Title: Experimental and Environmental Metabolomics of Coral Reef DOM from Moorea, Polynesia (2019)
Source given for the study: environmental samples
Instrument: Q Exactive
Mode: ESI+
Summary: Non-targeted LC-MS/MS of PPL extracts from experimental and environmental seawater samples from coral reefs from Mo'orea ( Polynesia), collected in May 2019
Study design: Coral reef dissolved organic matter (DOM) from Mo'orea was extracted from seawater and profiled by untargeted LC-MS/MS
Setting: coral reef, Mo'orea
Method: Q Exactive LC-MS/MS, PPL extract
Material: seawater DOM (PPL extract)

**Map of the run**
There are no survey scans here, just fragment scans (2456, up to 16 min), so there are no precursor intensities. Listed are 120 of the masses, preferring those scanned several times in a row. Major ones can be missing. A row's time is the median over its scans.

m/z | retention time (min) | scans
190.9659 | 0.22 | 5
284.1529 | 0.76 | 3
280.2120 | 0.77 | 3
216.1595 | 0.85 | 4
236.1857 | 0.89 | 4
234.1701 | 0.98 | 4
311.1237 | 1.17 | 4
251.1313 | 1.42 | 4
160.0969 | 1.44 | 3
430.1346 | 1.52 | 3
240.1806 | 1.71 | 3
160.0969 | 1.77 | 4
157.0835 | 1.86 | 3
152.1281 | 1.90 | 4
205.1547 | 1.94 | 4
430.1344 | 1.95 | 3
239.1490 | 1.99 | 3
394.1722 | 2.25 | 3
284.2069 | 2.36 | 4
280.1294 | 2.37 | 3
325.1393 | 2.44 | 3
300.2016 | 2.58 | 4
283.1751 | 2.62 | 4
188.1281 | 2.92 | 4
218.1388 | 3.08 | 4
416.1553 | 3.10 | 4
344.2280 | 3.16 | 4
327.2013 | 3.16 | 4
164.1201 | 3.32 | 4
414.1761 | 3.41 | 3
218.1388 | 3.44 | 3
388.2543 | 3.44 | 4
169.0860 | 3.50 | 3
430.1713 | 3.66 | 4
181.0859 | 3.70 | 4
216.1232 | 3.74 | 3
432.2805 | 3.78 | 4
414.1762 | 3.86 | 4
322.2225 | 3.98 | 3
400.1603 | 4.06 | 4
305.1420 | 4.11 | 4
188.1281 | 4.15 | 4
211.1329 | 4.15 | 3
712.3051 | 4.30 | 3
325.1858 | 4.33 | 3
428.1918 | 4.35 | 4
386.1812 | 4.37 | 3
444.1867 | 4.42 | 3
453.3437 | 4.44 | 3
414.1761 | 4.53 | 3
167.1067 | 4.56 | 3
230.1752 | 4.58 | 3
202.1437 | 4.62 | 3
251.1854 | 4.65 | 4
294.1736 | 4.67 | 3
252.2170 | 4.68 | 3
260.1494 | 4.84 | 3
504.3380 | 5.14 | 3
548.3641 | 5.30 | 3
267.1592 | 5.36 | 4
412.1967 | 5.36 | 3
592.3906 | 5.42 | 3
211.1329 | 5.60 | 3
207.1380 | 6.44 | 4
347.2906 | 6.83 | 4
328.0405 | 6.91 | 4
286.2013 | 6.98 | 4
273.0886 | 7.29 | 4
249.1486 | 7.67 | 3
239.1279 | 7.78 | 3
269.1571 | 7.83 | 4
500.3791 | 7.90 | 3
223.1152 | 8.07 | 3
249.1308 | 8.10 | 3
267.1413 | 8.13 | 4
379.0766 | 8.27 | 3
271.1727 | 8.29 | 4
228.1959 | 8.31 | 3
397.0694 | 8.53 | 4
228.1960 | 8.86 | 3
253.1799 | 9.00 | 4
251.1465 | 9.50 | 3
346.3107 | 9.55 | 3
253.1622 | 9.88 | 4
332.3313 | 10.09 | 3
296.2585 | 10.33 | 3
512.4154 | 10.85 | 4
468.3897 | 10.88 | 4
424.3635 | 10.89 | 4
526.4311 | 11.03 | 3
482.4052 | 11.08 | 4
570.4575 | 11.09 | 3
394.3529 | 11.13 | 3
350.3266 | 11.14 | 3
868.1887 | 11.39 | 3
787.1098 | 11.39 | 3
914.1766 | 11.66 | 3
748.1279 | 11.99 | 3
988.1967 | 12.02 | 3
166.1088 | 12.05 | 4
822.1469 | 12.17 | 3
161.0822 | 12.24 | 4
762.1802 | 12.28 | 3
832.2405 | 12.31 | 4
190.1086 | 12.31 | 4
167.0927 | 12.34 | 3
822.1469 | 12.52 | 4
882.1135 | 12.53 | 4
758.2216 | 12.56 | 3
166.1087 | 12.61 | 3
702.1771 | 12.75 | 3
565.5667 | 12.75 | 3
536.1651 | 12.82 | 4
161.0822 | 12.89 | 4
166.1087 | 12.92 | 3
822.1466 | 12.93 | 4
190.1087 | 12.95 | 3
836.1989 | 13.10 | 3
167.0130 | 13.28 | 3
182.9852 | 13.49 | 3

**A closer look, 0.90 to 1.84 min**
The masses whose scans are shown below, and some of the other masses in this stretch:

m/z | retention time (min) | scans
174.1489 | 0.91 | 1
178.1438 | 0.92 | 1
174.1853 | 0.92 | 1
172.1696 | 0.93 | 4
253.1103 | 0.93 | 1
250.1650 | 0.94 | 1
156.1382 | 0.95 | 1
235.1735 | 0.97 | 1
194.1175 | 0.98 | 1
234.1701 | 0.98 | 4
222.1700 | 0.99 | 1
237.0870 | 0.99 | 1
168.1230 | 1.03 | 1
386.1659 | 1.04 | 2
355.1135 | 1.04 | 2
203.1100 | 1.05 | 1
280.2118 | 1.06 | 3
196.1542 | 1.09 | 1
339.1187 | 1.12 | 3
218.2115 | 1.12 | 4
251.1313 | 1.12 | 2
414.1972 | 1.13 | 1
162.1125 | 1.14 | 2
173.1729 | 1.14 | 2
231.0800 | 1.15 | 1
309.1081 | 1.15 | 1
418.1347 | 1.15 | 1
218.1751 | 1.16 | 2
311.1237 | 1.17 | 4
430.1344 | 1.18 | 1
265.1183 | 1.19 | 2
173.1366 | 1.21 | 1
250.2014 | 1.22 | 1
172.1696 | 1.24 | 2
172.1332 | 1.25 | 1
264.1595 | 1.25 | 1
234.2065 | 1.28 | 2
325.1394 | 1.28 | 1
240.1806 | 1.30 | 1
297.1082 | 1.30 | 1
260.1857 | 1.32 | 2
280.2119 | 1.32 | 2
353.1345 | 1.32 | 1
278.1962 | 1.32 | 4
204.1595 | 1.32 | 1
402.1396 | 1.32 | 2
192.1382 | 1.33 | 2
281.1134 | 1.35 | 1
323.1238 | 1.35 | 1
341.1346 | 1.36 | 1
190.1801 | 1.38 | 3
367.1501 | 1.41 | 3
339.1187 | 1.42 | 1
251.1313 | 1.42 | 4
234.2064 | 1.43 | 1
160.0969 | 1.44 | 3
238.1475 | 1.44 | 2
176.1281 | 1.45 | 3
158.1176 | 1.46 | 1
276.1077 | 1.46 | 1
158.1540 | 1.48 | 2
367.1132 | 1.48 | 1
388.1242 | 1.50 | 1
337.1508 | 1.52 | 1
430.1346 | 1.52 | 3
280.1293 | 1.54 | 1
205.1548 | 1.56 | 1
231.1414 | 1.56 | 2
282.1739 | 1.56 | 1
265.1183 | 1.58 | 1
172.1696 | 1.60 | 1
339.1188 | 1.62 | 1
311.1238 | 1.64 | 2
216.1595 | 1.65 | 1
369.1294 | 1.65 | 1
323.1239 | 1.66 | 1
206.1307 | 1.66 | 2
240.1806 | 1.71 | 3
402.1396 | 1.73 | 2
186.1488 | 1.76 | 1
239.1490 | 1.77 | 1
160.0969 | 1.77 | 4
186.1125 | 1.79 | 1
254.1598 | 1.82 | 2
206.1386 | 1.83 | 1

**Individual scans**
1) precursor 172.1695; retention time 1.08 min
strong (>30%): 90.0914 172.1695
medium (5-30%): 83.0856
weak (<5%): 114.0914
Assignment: Ion C10H22NO+, likely [M+H]+ of C10H21NO; structure open. Confidence 0.98.
Peaks:
  m/z 83.0856 C6H11+ loss of C4H11NO
  m/z 90.0914 C4H12NO+ loss of C6H10
  m/z 114.0914 C6H12NO+ loss of C4H10
  m/z 172.1695 precursor

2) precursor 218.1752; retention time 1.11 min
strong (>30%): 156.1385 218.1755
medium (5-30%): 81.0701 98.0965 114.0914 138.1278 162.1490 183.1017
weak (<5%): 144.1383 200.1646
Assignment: The ion is C11H24NO3+. Confidence 0.99.
Peaks:
  m/z 81.0701 C6H9+
  m/z 98.0965 C6H12N+ loss of C5H12O3
  m/z 114.0914 C6H12NO+ loss of C5H12O2
  m/z 138.1278 C9H16N+
  m/z 156.1385 C9H18NO+ loss of C2H6O2
  m/z 162.1490 C8H20NO2+ loss of C3H4O
  m/z 200.1646 C11H22NO2+ loss of H2O
  m/z 218.1755 precursor

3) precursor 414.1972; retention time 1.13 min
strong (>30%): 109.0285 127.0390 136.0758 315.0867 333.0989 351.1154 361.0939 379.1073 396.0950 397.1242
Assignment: Small ions: 136.0758 C8H10NO+, 127.0390 C6H7O3+, 109.0285 C6H5O2+.

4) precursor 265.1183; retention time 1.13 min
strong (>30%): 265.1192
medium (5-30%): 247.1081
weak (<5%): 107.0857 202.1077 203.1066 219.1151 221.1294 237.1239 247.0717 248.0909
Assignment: The ion is C13H17N2O4+. Confidence 0.99.
Peaks:
  m/z 107.0857 C8H11+ loss of C5H6N2O4
  m/z 221.1294 C12H17N2O2+ loss of CO2
  m/z 237.1239 C12H17N2O3+ loss of CO
  m/z 247.1081 C13H15N2O3+ loss of H2O
  m/z 248.0909 C13H14NO4+ loss of NH3
  m/z 265.1192 precursor

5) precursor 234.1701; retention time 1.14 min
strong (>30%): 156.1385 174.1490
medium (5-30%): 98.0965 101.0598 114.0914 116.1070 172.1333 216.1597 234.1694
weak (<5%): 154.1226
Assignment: The ion is C11H24NO4+. Confidence 1.00. Class: Carboxylic acids and derivatives.
Peaks:
  m/z 98.0965 C6H12N+ loss of C5H12O4
  m/z 101.0598 C5H9O2+ loss of C6H15NO2
  m/z 114.0914 C6H12NO+ loss of C5H12O3
  m/z 116.1070 C6H14NO+ loss of C5H10O3
  m/z 156.1385 C9H18NO+ loss of C2H6O3
  m/z 172.1333 C9H18NO2+ loss of C2H6O2
  m/z 174.1490 C9H20NO2+ loss of C2H4O2
  m/z 216.1597 C11H22NO3+ loss of H2O
  m/z 234.1694 precursor

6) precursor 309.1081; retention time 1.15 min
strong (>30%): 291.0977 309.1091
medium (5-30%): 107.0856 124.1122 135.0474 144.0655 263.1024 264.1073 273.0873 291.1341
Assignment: The ion is C14H17N2O6+. Confidence 0.97.
Peaks:
  m/z 107.0856 C8H11+
  m/z 124.1122 C8H14N+ loss of C6H3NO6
  m/z 144.0655 C6H10NO3+ loss of C8H7NO3
  m/z 263.1024 C13H15N2O4+ loss of CH2O2
  m/z 273.0873 C14H13N2O4+ loss of 2 H2O
  m/z 291.0977 C14H15N2O5+ loss of H2O
  m/z 309.1091 precursor

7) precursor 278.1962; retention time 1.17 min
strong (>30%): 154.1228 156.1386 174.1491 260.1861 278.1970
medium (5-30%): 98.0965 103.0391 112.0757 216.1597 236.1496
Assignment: Ion C13H28NO5+, likely [M+H]+ of C13H27NO5; structure open. Confidence 0.87. Class: Carboxylic acids and derivatives.
Peaks:
  m/z 98.0965 C6H12N+ loss of C7H16O5
  m/z 103.0391 C4H7O3+ loss of C9H21NO2
  m/z 112.0757 C6H10NO+
  m/z 156.1386 C9H18NO+ loss of C4H10O4
  m/z 174.1491 C9H20NO2+ loss of C4H8O3
  m/z 216.1597 C11H22NO3+ loss of C2H6O2
  m/z 236.1496 C10H22NO5+ loss of C3H6
  m/z 260.1861 C13H26NO4+ loss of H2O
  m/z 278.1970 precursor

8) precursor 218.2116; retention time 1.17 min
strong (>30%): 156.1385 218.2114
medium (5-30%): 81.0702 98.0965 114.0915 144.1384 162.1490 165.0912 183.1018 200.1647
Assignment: The ion is C12H28NO2+. Confidence 0.98.
Peaks:
  m/z 81.0702 C6H9+
  m/z 98.0965 C6H12N+
  m/z 114.0915 C6H12NO+
  m/z 144.1384 C8H18NO+ loss of C4H10O
  m/z 156.1385 C9H18NO+
  m/z 162.1490 C8H20NO2+ loss of C4H8
  m/z 218.2114 precursor

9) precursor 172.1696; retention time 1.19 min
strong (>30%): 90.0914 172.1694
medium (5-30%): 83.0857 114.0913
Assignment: Ion C10H22NO+, likely [M+H]+ of C10H21NO; structure open. Confidence 0.98.
Peaks:
  m/z 83.0857 C6H11+ loss of C4H11NO
  m/z 90.0914 C4H12NO+ loss of C6H10
  m/z 114.0913 C6H12NO+ loss of C4H10
  m/z 172.1694 precursor

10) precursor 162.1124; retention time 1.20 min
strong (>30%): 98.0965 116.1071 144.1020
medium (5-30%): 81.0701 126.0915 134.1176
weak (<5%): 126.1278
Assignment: C7H15NO3, [M+H]+: CCCNC(C(=O)O)C(C)O or an isomer (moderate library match). Alternative with the same formula: CCCCNC(CO)C(=O)O.
Peaks:
  m/z 98.0965 C6H12N+ loss of CH2O2 + H2O
  m/z 116.1071 C6H14NO+ loss of CH2O2
  m/z 126.0915 C7H12NO+ loss of 2 H2O
  m/z 144.1020 C7H14NO2+ loss of H2O

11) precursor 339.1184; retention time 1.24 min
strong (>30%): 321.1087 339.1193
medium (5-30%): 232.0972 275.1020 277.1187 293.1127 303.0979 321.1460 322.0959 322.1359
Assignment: Ion C15H19N2O7+, likely [M+H]+ of C15H18N2O7; structure open. Confidence 0.86.
Peaks:
  m/z 232.0972 C13H14NO3+ loss of C2H5NO4
  m/z 275.1020 C14H15N2O4+ loss of CH2O2 + H2O
  m/z 277.1187 C14H17N2O4+ loss of CH2O3
  m/z 293.1127 C14H17N2O5+ loss of CH2O2
  m/z 303.0979 C15H15N2O5+ loss of 2 H2O
  m/z 321.1087 C15H17N2O6+ loss of H2O
  m/z 339.1193 precursor

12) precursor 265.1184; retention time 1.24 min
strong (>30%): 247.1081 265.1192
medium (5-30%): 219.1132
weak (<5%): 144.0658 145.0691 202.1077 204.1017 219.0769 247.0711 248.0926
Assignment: The ion is C13H17N2O4+. Confidence 0.99.
Peaks:
  m/z 144.0658 C6H10NO3+ loss of C7H7NO
  m/z 204.1017 C12H14NO2+ loss of CH3NO2
  m/z 219.0769 C11H11N2O3+ loss of C2H6O
  m/z 219.1132 C12H15N2O2+ loss of CH2O2
  m/z 247.1081 C13H15N2O3+ loss of H2O
  m/z 248.0926 C13H14NO4+ loss of NH3
  m/z 265.1192 precursor

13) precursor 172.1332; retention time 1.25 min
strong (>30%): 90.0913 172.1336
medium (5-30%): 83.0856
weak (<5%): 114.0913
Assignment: The ion is C9H18NO2+. Confidence 1.00.
Peaks:
  m/z 83.0856 C6H11+ loss of C3H7NO2
  m/z 90.0913 C4H12NO+ loss of C5H6O
  m/z 114.0913 C6H12NO+ loss of C3H6O
  m/z 172.1336 precursor

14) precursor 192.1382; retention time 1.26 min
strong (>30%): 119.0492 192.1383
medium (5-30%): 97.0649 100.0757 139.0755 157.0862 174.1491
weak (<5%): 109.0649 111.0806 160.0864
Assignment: The ion is C12H18NO+. Confidence 1.00. Class: Benzene and substituted derivatives.
Peaks:
  m/z 97.0649 C6H9O+ loss of C6H9N
  m/z 100.0757 C5H10NO+ loss of C7H8
  m/z 111.0806 C7H11O+ loss of C5H7N
  m/z 119.0492 C8H7O+ loss of C4H11N
  m/z 192.1383 precursor

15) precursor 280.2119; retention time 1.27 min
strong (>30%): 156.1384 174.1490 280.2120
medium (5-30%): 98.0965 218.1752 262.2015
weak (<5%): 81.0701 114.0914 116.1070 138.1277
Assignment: Ion C13H30NO5+, likely [M+H]+ of C13H29NO5; structure open. Confidence 0.99.
Peaks:
  m/z 81.0701 C6H9+
  m/z 98.0965 C6H12N+
  m/z 114.0914 C6H12NO+
  m/z 116.1070 C6H14NO+ loss of C7H16O4
  m/z 138.1277 C9H16N+
  m/z 174.1490 C9H20NO2+ loss of C4H10O3
  m/z 218.1752 C11H24NO3+ loss of C2H6O2
  m/z 262.2015 C13H28NO4+ loss of H2O
  m/z 280.2120 precursor

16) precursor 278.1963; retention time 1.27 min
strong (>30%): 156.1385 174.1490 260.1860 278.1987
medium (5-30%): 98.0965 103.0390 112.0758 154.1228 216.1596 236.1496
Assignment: Ion C13H28NO5+, likely [M+H]+ of C13H27NO5; structure open. Confidence 0.88. Class: Carboxylic acids and derivatives.
Peaks:
  m/z 98.0965 C6H12N+ loss of C7H16O5
  m/z 103.0390 C4H7O3+ loss of C9H21NO2
  m/z 112.0758 C6H10NO+
  m/z 156.1385 C9H18NO+ loss of C4H10O4
  m/z 174.1490 C9H20NO2+ loss of C4H8O3
  m/z 216.1596 C11H22NO3+ loss of C2H6O2
  m/z 236.1496 C10H22NO5+ loss of C3H6
  m/z 260.1860 C13H26NO4+ loss of H2O
  m/z 278.1987 precursor

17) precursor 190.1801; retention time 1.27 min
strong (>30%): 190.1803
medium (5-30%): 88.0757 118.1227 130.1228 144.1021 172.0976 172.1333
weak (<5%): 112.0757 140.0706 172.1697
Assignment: Ion C10H24NO2+, likely [M+H]+ of C10H23NO2; structure open. Confidence 0.90.
Peaks:
  m/z 88.0757 C4H10NO+ loss of C6H14O
  m/z 118.1227 C6H16NO+ loss of C4H8O
  m/z 130.1228 C7H16NO+ loss of C3H8O
  m/z 172.1697 C10H22NO+ loss of H2O
  m/z 190.1803 precursor

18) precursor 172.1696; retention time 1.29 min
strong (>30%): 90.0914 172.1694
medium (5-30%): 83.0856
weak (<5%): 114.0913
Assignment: Ion C10H22NO+, likely [M+H]+ of C10H21NO; structure open. Confidence 0.94.
Peaks:
  m/z 83.0856 C6H11+ loss of C4H11NO
  m/z 90.0914 C4H12NO+ loss of C6H10
  m/z 172.1694 precursor

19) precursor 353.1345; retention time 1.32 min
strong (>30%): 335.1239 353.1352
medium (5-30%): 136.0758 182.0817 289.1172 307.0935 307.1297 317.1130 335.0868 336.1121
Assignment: Ion C16H21N2O7+, likely [M+H]+ of C16H20N2O7; structure open. Confidence 0.83. Class: Carboxylic acids and derivatives.
Peaks:
  m/z 136.0758 C8H10NO+
  m/z 182.0817 C9H12NO3+ loss of C7H9NO4
  m/z 307.0935 C14H15N2O6+ loss of C2H6O
  m/z 307.1297 C15H19N2O5+ loss of CH2O2
  m/z 317.1130 C16H17N2O5+ loss of 2 H2O
  m/z 335.1239 C16H19N2O6+ loss of H2O
  m/z 353.1352 precursor

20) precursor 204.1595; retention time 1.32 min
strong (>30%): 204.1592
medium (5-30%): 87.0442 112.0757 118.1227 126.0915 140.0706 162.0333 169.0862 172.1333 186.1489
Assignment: Ion C10H22NO3+, likely [M+H]+ of C10H21NO3; structure open. Confidence 0.84.
Peaks:
  m/z 87.0442 C4H7O2+ loss of C6H15NO
  m/z 112.0757 C6H10NO+
  m/z 118.1227 C6H16NO+ loss of C4H6O2
  m/z 126.0915 C7H12NO+
  m/z 172.1333 C9H18NO2+ loss of CH4O
  m/z 186.1489 C10H20NO2+ loss of H2O
  m/z 204.1592 precursor

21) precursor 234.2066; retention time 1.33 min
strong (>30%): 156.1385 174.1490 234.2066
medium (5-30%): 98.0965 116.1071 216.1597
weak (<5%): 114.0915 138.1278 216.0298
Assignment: The ion is C12H28NO3+. Confidence 1.00. Class: Organooxygen compounds.
Peaks:
  m/z 98.0965 C6H12N+
  m/z 114.0915 C6H12NO+
  m/z 116.1071 C6H14NO+ loss of C6H14O2
  m/z 156.1385 C9H18NO+
  m/z 174.1490 C9H20NO2+ loss of C3H8O
  m/z 234.2066 precursor

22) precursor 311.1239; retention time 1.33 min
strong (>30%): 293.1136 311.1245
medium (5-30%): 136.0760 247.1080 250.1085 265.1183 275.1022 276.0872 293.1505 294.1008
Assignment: Ion C14H19N2O6+, likely [M+H]+ of C14H18N2O6; structure open. Confidence 0.85.
Peaks:
  m/z 136.0760 C8H10NO+ loss of C6H9NO5
  m/z 247.1080 C13H15N2O3+ loss of CH2O2 + H2O
  m/z 250.1085 C13H16NO4+ loss of CH3NO2
  m/z 265.1183 C13H17N2O4+ loss of CH2O2
  m/z 275.1022 C14H15N2O4+ loss of 2 H2O
  m/z 276.0872 C14H14NO5+ loss of H2O + NH3
  m/z 293.1136 C14H17N2O5+ loss of H2O
  m/z 311.1245 precursor

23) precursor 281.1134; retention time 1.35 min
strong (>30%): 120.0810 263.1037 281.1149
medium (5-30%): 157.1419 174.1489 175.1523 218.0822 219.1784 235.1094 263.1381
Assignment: Ion C13H17N2O5+, likely [M+H]+ of C13H16N2O5; structure open. Confidence 0.87. Class: Carboxylic acids and derivatives.
Candidates for C13H16N2O5 [M+H]+, with the chance of each:
  H-phe-asp-oh, NC(Cc1ccccc1)C(=O)NC(CC(=O)O)C(=O)O 0.38
  Asp-Phe, NC(CC(=O)O)C(=O)NC(Cc1ccccc1)C(=O)O 0.16
  other 0.46
Peaks:
  m/z 120.0810 C8H10N+ loss of C5H7NO5
  m/z 218.0822 C12H12NO3+ loss of CH5NO2
  m/z 263.1037 C13H15N2O4+ loss of H2O
  m/z 281.1149 precursor

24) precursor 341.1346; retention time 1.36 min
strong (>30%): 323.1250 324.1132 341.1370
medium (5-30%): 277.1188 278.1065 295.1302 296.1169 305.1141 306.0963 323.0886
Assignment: Mass differences fit H2O to 323.1250, 2 H2O to 305.1141, CH2O2 to 295.1302, CH2O2 + H2O to 277.1188.

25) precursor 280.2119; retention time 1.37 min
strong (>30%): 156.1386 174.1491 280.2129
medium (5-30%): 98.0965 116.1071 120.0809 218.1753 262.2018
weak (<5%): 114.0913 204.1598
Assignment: Ion C13H30NO5+, likely [M+H]+ of C13H29NO5; structure open. Confidence 0.96.
Peaks:
  m/z 98.0965 C6H12N+
  m/z 114.0913 C6H12NO+
  m/z 116.1071 C6H14NO+ loss of C7H16O4
  m/z 120.0809 C8H10N+
  m/z 174.1491 C9H20NO2+ loss of C4H10O3
  m/z 204.1598 C10H22NO3+ loss of C3H8O2
  m/z 218.1753 C11H24NO3+ loss of C2H6O2
  m/z 262.2018 C13H28NO4+ loss of H2O
  m/z 280.2129 precursor

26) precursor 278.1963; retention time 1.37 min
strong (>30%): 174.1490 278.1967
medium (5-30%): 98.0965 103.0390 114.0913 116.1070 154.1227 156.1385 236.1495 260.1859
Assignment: Ion C13H28NO5+, likely [M+H]+ of C13H27NO5; structure open. Confidence 0.89. Class: Carboxylic acids and derivatives.
Peaks:
  m/z 98.0965 C6H12N+ loss of C7H16O5
  m/z 103.0390 C4H7O3+ loss of C9H21NO2
  m/z 114.0913 C6H12NO+ loss of C7H16O4
  m/z 116.1070 C6H14NO+ loss of C7H14O4
  m/z 156.1385 C9H18NO+ loss of C4H10O4
  m/z 174.1490 C9H20NO2+ loss of C4H8O3
  m/z 236.1495 C10H22NO5+ loss of C3H6
  m/z 260.1859 C13H26NO4+ loss of H2O
  m/z 278.1967 precursor

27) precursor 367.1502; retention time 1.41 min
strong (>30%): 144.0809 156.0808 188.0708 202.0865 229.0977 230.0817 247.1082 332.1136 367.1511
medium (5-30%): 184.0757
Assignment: Tentatively Tryptophan 2-C-mannoside, NC(Cc1c(C2OC(CO)C(O)C(O)C2O)[nH]c2ccccc12)C(=O)O (C17H22N2O7, [M+H]+). Confidence 0.58.
Candidates for C17H22N2O7 [M+H]+, with the chance of each:
  Tryptophan 2-C-mannoside, NC(Cc1c(C2OC(CO)C(O)C(O)C2O)[nH]c2ccccc12)C(=O)O 0.58
  O=C(O)C1Cc2c([nH]c3ccccc23)C(C(O)C(O)C(O)C(O)CO)N1 0.10
  1-beta-D-Glucopyranosyl-L-tryptophan, NC(Cc1cn(C2OC(CO)C(O)C(O)C2O)c2ccccc12)C(=O)O 0.06
  other 0.26
Peaks:
  m/z 144.0809 C10H10N+
  m/z 156.0808 C11H10N+
  m/z 184.0757 C12H10NO+ loss of C5H13NO6
  m/z 188.0708 C11H10NO2+ loss of C6H13NO5
  m/z 202.0865 C12H12NO2+ loss of C5H11NO5
  m/z 229.0977 C13H13N2O2+ loss of C4H10O5
  m/z 230.0817 C13H12NO3+ loss of C4H11NO4
  m/z 247.1082 C13H15N2O3+ loss of C4H8O4
  m/z 332.1136 C17H18NO6+ loss of H2O + NH3
  m/z 367.1511 precursor

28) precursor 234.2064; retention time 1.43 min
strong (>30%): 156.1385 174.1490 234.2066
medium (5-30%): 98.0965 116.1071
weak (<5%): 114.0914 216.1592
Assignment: The ion is C12H28NO3+. Confidence 1.00. Class: Organooxygen compounds.
Peaks:
  m/z 98.0965 C6H12N+
  m/z 114.0914 C6H12NO+
  m/z 116.1071 C6H14NO+ loss of C6H14O2
  m/z 156.1385 C9H18NO+
  m/z 174.1490 C9H20NO2+ loss of C3H8O
  m/z 234.2066 precursor

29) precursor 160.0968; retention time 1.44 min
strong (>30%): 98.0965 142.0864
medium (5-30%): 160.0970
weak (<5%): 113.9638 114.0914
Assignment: Ion C7H14NO3+, likely [M+H]+ of C7H13NO3; structure open. Confidence 0.93.
Candidates for C7H13NO3 [M+H]+, with the chance of each:
  7-amino-3-oxoheptanoic acid, NCCCCC(=O)CC(=O)O 0.10
  other 0.90
Peaks:
  m/z 98.0965 C6H12N+ loss of CH2O3
  m/z 142.0864 C7H12NO2+ loss of H2O
  m/z 160.0970 precursor

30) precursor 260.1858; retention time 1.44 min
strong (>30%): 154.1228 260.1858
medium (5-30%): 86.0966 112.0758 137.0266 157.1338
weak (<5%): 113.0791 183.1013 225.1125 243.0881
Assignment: The ion is C13H26NO4+. Confidence 0.91.
Peaks:
  m/z 86.0966 C5H12N+ loss of C8H14O4
  m/z 112.0758 C6H10NO+ loss of C7H16O3
  m/z 154.1228 C9H16NO+ loss of C4H10O3
  m/z 183.1013 C10H15O3+
  m/z 260.1858 precursor

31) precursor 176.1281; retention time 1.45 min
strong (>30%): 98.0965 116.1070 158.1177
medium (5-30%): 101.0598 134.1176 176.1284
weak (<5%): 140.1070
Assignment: Ion C8H18NO3+, likely [M+H]+ of C8H17NO3; structure open. Confidence 0.99.
Candidates for C8H17NO3 [M+H]+, with the chance of each:
  N,N-bis(2-hydroxypropyl)acetamide, CC(=O)N(CC(C)O)CC(C)O 0.12
  other 0.88
Peaks:
  m/z 98.0965 C6H12N+ loss of C2H6O3
  m/z 101.0598 C5H9O2+ loss of C3H9NO
  m/z 116.1070 C6H14NO+ loss of C2H4O2
  m/z 134.1176 C6H16NO2+ loss of C2H2O
  m/z 140.1070 C8H14NO+ loss of 2 H2O
  m/z 158.1177 C8H16NO2+ loss of H2O
  m/z 176.1284 precursor

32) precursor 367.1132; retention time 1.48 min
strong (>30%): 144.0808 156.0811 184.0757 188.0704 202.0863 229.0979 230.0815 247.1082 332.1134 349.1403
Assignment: Tentative formulas, best first: C16H19N2O8+ 0.78. The first would be C16H18N2O8 as [M+H]+. Assuming C16H19N2O8+: peaks explained: 247.1082 C13H15N2O3+, 230.0815 C13H12NO3+, 229.0979 C13H13N2O2+, 202.0863 C12H12NO2+, 188.0704 C11H10NO2+, 184.0757 C12H10NO+, 156.0811 C11H10N+, 144.0808 C10H10N+.

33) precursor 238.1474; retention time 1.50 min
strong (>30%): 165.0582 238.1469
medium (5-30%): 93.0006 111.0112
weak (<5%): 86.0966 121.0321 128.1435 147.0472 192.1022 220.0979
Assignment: Reads as calcium adduct ion (CaC12H24NO+). Confidence 0.51.

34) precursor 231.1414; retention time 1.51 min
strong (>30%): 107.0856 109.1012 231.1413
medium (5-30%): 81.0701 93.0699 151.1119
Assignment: The ion is best explained as C12H23O2S+.
Peaks:
  m/z 81.0701 C6H9+ loss of C6H14O2S
  m/z 93.0699 C7H9+
  m/z 107.0856 C8H11+
  m/z 109.1012 C8H13+ loss of C4H10O2S
  m/z 151.1119 C10H15O+
  m/z 231.1413 precursor

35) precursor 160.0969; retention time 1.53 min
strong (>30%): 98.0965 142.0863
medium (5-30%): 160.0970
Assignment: The ion is C7H14NO3+. Confidence 1.00.
Peaks:
  m/z 98.0965 C6H12N+ loss of CH2O3
  m/z 142.0863 C7H12NO2+ loss of H2O
  m/z 160.0970 precursor

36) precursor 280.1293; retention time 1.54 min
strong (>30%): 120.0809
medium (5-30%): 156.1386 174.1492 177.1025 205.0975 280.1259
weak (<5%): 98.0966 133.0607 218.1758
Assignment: [M+H]+ of C13H17N3O4; probably Phe-Gly-Gly, NC(Cc1ccccc1)C(=O)NCC(=O)NCC(=O)O or a near isomer. Confidence 0.74. Class: Polypeptides.
Peaks:
  m/z 98.0966 C6H12N+ loss of C7H6N2O4
  m/z 120.0809 C8H10N+ loss of C5H8N2O4
  m/z 133.0607 C4H9N2O3+ loss of C9H9NO
  m/z 177.1025 C10H13N2O+ loss of C3H5NO3
  m/z 205.0975 C11H13N2O2+ loss of C2H5NO2

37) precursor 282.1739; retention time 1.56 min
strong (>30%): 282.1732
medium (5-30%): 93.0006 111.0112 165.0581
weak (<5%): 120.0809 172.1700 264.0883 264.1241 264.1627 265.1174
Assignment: Mass differences fit H2O to 264.1627. Tentative formulas, best first: C12H28NO4S+ 0.56. The first would be C12H27NO4S as [M+H]+. Assuming C12H28NO4S+: assigned product ions: 264.1627 C12H26NO3S+, 172.1700 C10H22NO+, 165.0581 C6H13O3S+, 120.0809 C8H10N+, 111.0112 C2H7O3S+, 93.0006 C2H5O2S+.

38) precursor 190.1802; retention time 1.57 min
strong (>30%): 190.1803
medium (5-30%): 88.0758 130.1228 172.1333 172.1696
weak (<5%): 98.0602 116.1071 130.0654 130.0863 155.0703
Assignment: Ion C10H24NO2+, likely [M+H]+ of C10H23NO2; structure open. Confidence 0.85.
Peaks:
  m/z 88.0758 C4H10NO+ loss of C6H14O
  m/z 116.1071 C6H14NO+ loss of C4H10O
  m/z 130.1228 C7H16NO+ loss of C3H8O
  m/z 172.1696 C10H22NO+ loss of H2O
  m/z 190.1803 precursor

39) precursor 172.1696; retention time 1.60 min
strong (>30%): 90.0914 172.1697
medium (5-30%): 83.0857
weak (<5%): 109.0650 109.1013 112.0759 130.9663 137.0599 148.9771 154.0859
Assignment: Ion C10H22NO+, likely [M+H]+ of C10H21NO; structure open. This scan alone may not settle the call. Confidence 0.91.
Peaks:
  m/z 83.0857 C6H11+ loss of C4H11NO
  m/z 90.0914 C4H12NO+ loss of C6H10
  m/z 109.1013 C8H13+
  m/z 172.1697 precursor

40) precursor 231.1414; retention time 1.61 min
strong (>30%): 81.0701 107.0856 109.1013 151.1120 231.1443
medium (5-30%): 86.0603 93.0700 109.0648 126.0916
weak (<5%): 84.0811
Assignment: Small ions: 109.1013 C8H13+, 81.0701 C6H9+.

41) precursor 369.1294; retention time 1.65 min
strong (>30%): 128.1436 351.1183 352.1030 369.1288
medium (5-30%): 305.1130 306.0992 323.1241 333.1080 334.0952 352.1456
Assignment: Best ion formula, uncertain: C16H21N2O8+. Confidence 0.84.
Peaks:
  m/z 305.1130 C15H17N2O5+ loss of CH2O2 + H2O
  m/z 323.1241 C15H19N2O6+ loss of CH2O2
  m/z 333.1080 C16H17N2O6+ loss of 2 H2O
  m/z 351.1183 C16H19N2O7+ loss of H2O
  m/z 352.1030 C16H18NO8+ loss of NH3
  m/z 369.1288 precursor

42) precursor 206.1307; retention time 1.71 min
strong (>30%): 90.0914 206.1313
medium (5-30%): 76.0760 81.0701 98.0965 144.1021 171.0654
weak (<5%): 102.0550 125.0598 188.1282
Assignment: Small ions: 98.0965 C6H12N+, 90.0914 C4H12NO+, 81.0701 C6H9+, 76.0760 C3H10NO+.

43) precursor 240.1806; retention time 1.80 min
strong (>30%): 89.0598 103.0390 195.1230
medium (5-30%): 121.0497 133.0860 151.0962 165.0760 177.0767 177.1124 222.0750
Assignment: Ion C10H26NO5+, likely [M+NH4]+ of C10H22O5; structure open. Confidence 0.81.
Peaks:
  m/z 89.0598 C4H9O2+
  m/z 103.0390 C4H7O3+
  m/z 121.0497 C4H9O4+
  m/z 151.0962 C6H15O4+ loss of C4H11NO
  m/z 177.1124 C8H17O4+
  m/z 195.1230 C8H19O5+ loss of C2H7N

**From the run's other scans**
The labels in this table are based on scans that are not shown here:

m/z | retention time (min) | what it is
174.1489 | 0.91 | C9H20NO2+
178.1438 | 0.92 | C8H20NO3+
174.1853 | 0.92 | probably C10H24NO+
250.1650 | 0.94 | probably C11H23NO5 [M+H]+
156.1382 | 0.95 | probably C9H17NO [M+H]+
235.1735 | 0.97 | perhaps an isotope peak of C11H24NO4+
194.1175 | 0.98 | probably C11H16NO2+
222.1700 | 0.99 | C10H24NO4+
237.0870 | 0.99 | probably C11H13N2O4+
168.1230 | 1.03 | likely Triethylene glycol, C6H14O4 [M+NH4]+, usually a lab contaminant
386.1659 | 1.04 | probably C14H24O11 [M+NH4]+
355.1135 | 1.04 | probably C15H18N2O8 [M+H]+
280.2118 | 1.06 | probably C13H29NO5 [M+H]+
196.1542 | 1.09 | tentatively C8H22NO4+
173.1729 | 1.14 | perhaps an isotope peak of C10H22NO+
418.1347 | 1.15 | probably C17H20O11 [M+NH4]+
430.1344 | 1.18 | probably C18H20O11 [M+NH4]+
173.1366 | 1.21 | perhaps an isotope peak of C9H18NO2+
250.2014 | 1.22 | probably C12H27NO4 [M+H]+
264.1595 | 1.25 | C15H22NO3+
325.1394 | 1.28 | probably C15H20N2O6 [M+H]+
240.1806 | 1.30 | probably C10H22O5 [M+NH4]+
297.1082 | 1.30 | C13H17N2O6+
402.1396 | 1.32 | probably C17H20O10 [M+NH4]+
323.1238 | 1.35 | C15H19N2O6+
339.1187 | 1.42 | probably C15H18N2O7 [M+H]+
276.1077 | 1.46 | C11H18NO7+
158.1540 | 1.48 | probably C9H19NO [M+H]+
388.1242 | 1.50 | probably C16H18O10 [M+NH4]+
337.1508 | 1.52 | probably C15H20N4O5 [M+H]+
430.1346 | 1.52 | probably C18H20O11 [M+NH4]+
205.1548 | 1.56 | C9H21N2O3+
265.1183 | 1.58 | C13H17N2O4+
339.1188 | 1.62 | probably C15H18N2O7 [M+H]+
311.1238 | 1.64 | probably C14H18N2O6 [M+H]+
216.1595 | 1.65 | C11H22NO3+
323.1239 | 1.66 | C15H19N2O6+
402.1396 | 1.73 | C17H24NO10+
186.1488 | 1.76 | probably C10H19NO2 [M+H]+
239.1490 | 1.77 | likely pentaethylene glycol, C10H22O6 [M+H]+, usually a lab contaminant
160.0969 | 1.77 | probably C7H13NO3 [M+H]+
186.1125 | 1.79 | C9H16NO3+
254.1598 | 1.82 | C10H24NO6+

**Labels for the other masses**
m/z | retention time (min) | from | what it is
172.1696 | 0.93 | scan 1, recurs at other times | probably C10H21NO [M+H]+ (perhaps background, or a peak's tail)
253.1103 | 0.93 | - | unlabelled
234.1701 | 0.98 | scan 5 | C11H24NO4+
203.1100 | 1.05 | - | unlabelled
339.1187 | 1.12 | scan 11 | probably C15H18N2O7 [M+H]+
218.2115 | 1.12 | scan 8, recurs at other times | C12H28NO2+ (perhaps background, or a peak's tail)
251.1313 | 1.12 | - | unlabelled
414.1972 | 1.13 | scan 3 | unlabelled
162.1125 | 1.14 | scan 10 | tentatively CCCNC(C(=O)O)C(C)O or an isomer, C7H15NO3 [M+H]+
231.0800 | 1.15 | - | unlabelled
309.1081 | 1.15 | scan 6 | C14H17N2O6+
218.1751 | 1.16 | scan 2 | C11H24NO3+
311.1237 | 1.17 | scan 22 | probably C14H18N2O6 [M+H]+
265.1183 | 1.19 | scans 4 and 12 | C13H17N2O4+
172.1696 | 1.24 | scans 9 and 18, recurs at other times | probably C10H21NO [M+H]+ (perhaps background, or a peak's tail)
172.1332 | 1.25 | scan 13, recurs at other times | C9H18NO2+ (perhaps background, or a peak's tail)
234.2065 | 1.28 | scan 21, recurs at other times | C12H28NO3+ (perhaps background, or a peak's tail)
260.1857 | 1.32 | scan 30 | C13H26NO4+
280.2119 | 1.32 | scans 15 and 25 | probably C13H29NO5 [M+H]+
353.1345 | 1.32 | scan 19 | probably C16H20N2O7 [M+H]+
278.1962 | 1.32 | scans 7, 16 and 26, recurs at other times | probably C13H27NO5 [M+H]+ (perhaps background, or a peak's tail)
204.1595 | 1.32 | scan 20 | probably C10H21NO3 [M+H]+
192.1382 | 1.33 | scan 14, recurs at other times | C12H18NO+ (perhaps background, or a peak's tail)
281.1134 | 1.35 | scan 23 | probably C13H16N2O5 [M+H]+
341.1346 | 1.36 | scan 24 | unlabelled
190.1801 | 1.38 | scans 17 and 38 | probably C10H23NO2 [M+H]+
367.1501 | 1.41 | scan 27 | tentatively Tryptophan 2-C-mannoside, C17H22N2O7 [M+H]+
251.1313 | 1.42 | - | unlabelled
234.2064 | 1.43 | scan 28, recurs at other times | C12H28NO3+ (perhaps background, or a peak's tail)
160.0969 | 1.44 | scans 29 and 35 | probably C7H13NO3 [M+H]+
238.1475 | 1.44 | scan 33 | probably a calcium adduct ion
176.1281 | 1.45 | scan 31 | probably C8H17NO3 [M+H]+
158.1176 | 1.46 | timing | probably [M+H-H2O]+ of the molecule that gives 176.1281 (C8H17NO3)
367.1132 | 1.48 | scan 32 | unlabelled
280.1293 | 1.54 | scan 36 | likely Phe-Gly-Gly or an isomer, C13H17N3O4 [M+H]+
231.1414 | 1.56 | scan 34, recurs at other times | C12H23O2S+ (perhaps background, or a peak's tail)
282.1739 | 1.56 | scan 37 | unlabelled
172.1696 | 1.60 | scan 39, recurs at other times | probably C10H21NO [M+H]+ (perhaps background, or a peak's tail)
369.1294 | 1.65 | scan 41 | tentatively C16H21N2O8+
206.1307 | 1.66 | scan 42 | unlabelled
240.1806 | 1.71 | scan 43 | probably C10H22O5 [M+NH4]+
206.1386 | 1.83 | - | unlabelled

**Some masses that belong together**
- At 1.45 min, 2 masses probably come from one molecule, C8H17NO3: 176.1281 [M+H]+ and 158.1176 [M+H-H2O]+.